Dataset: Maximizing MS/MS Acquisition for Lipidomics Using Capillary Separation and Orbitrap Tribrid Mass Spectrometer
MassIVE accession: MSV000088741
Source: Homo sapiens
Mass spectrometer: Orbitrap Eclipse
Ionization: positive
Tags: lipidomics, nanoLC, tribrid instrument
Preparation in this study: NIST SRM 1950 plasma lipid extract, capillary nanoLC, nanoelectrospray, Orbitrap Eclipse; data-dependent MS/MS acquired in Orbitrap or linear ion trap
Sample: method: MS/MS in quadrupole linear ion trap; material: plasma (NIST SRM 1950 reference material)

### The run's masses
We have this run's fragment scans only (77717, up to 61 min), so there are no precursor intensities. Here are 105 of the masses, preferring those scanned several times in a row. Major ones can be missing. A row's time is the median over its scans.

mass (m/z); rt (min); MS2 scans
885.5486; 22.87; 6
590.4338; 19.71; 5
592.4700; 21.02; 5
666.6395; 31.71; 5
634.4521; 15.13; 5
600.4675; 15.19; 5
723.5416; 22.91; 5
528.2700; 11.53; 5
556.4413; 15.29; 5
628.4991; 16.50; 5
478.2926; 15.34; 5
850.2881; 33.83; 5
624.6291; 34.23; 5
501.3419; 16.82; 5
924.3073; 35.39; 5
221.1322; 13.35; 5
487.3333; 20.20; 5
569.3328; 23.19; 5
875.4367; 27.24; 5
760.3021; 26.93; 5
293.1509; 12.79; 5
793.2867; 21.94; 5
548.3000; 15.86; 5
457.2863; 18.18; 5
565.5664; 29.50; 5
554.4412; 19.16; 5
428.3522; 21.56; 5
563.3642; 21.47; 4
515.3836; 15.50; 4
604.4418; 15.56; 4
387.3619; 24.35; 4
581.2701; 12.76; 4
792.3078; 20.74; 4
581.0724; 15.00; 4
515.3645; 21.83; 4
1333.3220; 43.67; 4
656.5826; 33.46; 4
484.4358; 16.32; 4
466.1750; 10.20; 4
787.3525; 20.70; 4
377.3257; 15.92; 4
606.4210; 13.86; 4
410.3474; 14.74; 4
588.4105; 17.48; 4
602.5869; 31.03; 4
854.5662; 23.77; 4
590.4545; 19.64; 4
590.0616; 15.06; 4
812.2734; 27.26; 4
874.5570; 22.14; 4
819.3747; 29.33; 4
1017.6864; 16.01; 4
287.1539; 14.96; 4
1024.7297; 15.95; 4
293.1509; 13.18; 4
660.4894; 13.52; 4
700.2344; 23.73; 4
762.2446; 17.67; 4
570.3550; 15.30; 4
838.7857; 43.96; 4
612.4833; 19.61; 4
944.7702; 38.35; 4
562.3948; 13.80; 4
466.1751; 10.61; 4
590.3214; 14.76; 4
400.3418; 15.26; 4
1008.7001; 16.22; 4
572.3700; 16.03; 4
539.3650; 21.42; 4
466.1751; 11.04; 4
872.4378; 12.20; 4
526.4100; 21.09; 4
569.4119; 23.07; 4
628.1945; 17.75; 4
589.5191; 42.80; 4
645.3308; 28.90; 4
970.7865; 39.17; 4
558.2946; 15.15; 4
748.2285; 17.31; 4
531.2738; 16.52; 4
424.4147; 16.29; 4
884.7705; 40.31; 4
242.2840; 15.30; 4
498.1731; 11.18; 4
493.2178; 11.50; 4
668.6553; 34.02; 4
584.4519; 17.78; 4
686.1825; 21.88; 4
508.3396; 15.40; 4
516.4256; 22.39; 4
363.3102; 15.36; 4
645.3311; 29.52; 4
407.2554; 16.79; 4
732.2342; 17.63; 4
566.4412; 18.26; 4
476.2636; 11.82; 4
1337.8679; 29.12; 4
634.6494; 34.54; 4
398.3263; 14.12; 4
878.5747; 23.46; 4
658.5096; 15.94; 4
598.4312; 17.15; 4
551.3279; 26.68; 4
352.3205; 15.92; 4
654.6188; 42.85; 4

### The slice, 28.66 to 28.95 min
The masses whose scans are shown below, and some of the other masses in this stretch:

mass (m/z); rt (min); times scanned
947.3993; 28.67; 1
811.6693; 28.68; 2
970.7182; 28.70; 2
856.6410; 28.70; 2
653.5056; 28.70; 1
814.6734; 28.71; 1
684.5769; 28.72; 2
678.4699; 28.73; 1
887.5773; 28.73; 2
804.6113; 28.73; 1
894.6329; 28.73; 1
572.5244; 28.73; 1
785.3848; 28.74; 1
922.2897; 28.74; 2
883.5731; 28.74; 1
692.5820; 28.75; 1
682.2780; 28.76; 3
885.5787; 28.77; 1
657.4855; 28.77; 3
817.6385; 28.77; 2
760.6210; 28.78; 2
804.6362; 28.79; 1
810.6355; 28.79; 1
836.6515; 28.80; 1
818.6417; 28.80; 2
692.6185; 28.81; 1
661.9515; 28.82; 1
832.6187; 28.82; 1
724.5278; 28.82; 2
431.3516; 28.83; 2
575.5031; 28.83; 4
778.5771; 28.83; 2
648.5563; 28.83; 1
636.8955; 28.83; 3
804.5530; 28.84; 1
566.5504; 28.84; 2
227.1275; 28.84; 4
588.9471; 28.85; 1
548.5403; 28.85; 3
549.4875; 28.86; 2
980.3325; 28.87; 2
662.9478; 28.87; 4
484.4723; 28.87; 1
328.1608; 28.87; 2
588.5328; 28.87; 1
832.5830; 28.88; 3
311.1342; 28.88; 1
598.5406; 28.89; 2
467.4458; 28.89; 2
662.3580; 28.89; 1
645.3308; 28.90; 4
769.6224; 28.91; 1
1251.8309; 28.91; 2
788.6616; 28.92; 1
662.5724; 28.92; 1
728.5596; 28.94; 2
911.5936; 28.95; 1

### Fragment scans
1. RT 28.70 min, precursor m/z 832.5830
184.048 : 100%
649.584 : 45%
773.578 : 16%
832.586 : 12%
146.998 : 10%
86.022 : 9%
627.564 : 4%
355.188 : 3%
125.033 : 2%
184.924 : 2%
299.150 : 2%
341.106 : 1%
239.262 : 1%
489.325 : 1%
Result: Ion formula probably C48H83NO8P+. A better scan would help confirm this.

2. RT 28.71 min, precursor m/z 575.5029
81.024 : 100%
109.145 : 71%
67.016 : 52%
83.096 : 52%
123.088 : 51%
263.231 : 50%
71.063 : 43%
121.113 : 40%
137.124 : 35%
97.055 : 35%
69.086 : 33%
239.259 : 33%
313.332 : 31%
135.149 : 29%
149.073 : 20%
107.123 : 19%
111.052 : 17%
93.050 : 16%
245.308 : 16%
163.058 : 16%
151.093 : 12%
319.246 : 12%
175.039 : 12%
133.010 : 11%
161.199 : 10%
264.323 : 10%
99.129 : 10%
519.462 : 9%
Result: Composition C37H67O4+; not identified further. A better scan would help confirm this.

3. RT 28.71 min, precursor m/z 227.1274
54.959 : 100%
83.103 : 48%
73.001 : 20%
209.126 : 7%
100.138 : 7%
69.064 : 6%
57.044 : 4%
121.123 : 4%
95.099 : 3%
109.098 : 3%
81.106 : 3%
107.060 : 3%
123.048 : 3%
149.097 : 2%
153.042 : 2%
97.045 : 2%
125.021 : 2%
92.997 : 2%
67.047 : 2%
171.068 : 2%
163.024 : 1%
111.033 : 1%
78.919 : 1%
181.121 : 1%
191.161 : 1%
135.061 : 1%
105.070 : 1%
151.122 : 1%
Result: Ion formula probably C12H19O4+. A better scan would help confirm this. Some main peaks are unassigned, so the spectrum may be mixed.

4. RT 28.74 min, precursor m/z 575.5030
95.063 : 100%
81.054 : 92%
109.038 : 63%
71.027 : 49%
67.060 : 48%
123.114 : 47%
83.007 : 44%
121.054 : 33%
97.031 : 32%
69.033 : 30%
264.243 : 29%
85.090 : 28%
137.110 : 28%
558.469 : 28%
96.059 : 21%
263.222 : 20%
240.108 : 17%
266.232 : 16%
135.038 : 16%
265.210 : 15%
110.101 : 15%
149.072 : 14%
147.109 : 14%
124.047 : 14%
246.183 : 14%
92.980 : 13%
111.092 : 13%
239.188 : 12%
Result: Composition C37H67O4+; not identified further. A better scan would help confirm this. Some main peaks are unassigned, so the spectrum may be mixed.

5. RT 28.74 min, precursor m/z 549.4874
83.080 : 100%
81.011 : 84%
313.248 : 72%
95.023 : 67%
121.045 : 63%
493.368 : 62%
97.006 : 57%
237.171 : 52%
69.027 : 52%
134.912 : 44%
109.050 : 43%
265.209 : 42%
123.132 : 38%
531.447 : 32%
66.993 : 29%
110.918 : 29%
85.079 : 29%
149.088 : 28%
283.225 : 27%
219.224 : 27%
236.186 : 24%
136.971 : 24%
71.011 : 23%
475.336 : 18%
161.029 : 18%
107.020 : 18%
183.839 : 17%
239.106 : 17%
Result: Ion formula probably C35H65O4+. A better scan would help confirm this.

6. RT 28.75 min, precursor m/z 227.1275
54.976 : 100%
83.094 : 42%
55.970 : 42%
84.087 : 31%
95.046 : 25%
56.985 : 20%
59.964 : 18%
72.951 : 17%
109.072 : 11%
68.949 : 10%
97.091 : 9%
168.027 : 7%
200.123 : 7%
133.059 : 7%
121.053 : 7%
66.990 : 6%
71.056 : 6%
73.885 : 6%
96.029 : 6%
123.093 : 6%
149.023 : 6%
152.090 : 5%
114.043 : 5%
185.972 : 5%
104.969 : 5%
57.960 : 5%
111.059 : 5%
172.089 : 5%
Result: Composition C12H19O4+; not identified further. A better scan would help confirm this. Some main peaks are unassigned, so the spectrum may be mixed.

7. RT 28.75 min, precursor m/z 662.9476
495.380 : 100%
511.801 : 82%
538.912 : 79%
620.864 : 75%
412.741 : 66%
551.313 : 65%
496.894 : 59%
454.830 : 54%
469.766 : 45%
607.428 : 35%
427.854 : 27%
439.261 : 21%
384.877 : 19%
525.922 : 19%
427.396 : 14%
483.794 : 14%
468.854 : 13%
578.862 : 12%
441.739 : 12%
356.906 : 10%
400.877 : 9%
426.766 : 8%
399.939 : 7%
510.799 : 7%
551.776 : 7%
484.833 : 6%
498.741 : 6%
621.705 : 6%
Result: Reads as inorganic or metal-containing ion.

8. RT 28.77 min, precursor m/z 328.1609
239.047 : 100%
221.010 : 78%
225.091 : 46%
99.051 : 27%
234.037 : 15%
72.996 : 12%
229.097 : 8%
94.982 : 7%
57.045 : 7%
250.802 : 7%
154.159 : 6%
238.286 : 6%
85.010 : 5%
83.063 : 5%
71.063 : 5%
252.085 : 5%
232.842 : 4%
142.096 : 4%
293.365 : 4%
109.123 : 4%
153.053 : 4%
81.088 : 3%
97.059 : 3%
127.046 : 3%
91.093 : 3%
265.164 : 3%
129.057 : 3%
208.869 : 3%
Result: No confident formula. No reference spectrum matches.

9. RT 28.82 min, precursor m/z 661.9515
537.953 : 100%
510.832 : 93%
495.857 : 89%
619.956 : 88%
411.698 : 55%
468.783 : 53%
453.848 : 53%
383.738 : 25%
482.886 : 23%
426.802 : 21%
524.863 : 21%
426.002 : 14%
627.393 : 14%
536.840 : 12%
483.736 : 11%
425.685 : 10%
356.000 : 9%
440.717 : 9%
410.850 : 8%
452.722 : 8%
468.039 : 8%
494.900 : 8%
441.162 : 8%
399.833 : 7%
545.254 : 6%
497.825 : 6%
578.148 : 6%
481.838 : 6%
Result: Reads as inorganic or metal-containing ion.

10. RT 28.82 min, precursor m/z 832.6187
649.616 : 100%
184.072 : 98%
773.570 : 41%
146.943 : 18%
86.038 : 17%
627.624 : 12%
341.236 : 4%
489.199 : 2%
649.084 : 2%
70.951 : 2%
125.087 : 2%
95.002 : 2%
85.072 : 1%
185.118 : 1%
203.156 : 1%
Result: Level 4: C49H87NO7P+.
Assigned peaks: 184.072: C5H15NO4P+; 649.616: C45H79NO+•; 773.570: C46H80NO6P+•

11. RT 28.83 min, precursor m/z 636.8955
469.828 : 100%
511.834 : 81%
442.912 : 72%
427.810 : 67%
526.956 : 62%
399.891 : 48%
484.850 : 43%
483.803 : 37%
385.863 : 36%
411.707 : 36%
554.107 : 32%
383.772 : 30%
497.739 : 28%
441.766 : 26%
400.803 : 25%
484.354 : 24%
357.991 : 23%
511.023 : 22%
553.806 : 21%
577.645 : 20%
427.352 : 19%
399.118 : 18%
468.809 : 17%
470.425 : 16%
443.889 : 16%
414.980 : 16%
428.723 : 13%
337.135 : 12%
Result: Reads as inorganic or metal-containing ion.

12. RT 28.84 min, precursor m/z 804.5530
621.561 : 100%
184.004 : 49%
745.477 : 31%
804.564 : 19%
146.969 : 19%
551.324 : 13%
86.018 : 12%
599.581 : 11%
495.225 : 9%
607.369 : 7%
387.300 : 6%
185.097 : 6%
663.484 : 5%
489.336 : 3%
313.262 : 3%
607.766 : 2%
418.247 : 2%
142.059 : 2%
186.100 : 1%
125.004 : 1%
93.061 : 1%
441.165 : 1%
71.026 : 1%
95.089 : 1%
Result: Composition C46H79NO8P+; not identified further. Likely class: Glycerophospholipids. A better scan would help confirm this.
Assigned peaks: 387.300: C22H44O3P+; 621.561: C43H73O2+ (C3H6NO6P lost); 745.477: C43H70O8P+ (C3H9N lost)

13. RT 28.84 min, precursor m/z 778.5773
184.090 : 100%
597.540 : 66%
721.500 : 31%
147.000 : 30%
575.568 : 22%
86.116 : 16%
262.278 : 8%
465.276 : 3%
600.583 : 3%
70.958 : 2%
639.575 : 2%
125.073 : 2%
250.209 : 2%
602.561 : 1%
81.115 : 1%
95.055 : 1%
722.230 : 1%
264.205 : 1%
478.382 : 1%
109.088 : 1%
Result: Ion formula probably C45H81NO7P+. A better scan would help confirm this.

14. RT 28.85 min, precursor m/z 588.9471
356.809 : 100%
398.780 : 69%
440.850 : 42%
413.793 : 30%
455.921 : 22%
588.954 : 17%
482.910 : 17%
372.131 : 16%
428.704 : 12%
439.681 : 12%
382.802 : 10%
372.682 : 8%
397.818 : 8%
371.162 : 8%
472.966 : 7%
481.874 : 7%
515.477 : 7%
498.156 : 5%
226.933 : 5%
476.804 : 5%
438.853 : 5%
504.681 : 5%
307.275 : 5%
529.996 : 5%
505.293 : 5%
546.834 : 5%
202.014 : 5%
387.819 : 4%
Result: Reads as inorganic or metal-containing ion.

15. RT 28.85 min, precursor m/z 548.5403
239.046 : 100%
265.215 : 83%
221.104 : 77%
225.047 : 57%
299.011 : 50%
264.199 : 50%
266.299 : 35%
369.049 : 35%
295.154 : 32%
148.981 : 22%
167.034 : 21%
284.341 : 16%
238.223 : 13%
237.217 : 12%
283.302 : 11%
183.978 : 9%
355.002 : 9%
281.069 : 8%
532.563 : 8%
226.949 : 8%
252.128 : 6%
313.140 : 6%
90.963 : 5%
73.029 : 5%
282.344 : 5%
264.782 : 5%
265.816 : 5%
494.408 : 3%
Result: Composition C36H70NO2+; not identified further. A better scan would help confirm this. Some main peaks are unassigned, so the spectrum may be mixed.

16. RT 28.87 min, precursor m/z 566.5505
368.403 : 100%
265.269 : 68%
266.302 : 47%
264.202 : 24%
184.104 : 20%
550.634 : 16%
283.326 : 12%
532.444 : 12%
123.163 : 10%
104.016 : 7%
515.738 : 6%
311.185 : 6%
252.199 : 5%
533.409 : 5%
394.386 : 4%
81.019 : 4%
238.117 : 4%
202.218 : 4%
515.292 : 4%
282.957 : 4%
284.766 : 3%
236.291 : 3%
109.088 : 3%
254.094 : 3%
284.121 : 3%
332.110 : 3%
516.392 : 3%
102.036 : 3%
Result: Composition C36H72NO3+; not identified further. A better scan would help confirm this. Some main peaks are unassigned, so the spectrum may be mixed.

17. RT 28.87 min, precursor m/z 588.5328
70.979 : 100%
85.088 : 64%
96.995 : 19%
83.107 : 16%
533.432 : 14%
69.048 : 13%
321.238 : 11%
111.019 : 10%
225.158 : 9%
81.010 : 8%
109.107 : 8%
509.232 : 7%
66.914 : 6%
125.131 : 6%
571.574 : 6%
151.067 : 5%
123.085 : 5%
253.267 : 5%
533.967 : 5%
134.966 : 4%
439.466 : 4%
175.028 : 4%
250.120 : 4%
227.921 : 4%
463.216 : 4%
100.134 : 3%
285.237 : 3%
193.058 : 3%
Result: Composition C36H71NNaO3+; not identified further. This ion alone may not settle the call. Some main peaks are unassigned, so the spectrum may be mixed.

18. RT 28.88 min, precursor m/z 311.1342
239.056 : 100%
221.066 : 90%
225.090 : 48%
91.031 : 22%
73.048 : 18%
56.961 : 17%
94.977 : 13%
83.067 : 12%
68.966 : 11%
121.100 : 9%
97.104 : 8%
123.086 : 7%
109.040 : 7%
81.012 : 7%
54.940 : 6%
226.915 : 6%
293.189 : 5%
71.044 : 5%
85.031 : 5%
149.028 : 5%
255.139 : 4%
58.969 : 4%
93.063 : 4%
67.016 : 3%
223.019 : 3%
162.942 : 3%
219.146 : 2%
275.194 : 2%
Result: Reads as siloxane background ion. A better scan would help confirm this.

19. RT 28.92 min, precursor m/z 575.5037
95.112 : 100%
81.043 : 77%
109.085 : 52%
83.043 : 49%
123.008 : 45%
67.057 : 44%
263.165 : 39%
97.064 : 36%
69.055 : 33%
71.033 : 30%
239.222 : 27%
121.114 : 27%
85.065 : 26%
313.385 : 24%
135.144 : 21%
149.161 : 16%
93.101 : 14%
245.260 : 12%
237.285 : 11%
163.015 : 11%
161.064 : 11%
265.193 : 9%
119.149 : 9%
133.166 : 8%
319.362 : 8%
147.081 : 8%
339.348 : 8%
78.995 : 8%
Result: Composition C37H67O4+; not identified further. A better scan would help confirm this.

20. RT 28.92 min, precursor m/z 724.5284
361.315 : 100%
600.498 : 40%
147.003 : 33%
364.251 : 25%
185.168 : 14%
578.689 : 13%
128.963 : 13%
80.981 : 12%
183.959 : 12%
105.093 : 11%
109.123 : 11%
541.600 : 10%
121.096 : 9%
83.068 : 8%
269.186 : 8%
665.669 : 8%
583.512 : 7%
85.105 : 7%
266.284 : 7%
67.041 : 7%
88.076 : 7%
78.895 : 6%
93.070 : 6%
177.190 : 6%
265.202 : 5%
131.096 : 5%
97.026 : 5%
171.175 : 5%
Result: Ion formula probably C41H75NO7P+. A better scan would help confirm this.

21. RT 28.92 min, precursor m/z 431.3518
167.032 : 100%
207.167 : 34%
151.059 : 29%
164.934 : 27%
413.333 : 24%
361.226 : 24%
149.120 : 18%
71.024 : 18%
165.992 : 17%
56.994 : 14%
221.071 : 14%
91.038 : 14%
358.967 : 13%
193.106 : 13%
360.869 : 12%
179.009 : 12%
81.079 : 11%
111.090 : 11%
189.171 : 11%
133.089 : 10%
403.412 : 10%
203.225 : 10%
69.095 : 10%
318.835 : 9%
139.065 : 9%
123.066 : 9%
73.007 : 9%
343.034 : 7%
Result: Ion formula probably C28H47O3+. A better scan would help confirm this. Some main peaks are unassigned, so the spectrum may be mixed.

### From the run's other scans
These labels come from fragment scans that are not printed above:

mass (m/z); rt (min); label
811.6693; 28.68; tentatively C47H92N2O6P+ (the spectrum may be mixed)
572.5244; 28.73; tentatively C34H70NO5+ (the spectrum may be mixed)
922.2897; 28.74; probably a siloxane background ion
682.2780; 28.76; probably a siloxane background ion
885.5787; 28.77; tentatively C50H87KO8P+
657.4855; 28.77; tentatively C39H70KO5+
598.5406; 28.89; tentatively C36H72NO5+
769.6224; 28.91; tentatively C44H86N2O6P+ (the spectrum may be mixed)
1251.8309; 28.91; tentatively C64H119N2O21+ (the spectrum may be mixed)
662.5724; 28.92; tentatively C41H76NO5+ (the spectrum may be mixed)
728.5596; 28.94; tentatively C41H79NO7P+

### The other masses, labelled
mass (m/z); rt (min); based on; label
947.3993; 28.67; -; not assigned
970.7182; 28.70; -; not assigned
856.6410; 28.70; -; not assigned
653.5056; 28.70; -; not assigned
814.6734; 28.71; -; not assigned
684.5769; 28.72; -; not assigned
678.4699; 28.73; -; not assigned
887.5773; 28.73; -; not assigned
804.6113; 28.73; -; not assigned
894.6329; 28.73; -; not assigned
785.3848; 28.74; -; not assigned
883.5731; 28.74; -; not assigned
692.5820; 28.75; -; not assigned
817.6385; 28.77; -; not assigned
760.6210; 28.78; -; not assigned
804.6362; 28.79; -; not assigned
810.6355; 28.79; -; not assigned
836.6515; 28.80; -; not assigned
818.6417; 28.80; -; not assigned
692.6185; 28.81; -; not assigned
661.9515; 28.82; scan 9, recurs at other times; probably an inorganic or metal-containing ion (perhaps background, or a peak's tail)
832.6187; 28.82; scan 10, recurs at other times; C49H87NO7P+ (perhaps background, or a peak's tail)
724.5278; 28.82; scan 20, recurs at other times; tentatively C41H75NO7P+ (perhaps background, or a peak's tail)
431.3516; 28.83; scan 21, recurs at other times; tentatively C28H47O3+ (the spectrum may be mixed) (perhaps background, or a peak's tail)
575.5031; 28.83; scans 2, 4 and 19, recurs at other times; probably C37H67O4+ (perhaps background, or a peak's tail)
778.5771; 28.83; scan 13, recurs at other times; tentatively C45H81NO7P+ (perhaps background, or a peak's tail)
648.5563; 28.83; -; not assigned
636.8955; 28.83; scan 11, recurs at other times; probably an inorganic or metal-containing ion (perhaps background, or a peak's tail)
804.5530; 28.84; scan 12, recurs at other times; probably C46H79NO8P+ (perhaps background, or a peak's tail)
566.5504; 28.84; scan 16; probably C36H72NO3+ (the spectrum may be mixed)
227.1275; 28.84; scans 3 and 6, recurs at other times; tentatively C12H19O4+ (the spectrum may be mixed) (perhaps background, or a peak's tail)
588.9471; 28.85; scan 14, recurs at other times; probably an inorganic or metal-containing ion (perhaps background, or a peak's tail)
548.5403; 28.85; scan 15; probably C36H70NO2+ (the spectrum may be mixed)
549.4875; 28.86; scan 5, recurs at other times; tentatively C35H65O4+ (perhaps background, or a peak's tail)
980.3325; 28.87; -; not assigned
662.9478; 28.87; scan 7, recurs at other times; probably an inorganic or metal-containing ion (perhaps background, or a peak's tail)
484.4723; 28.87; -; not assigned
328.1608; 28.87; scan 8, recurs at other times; not assigned (perhaps background, or a peak's tail)
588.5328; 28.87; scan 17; probably C36H71NNaO3+ (the spectrum may be mixed)
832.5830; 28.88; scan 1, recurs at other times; tentatively C48H83NO8P+ (perhaps background, or a peak's tail)
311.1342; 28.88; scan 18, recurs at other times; probably a siloxane background ion (perhaps background, or a peak's tail)
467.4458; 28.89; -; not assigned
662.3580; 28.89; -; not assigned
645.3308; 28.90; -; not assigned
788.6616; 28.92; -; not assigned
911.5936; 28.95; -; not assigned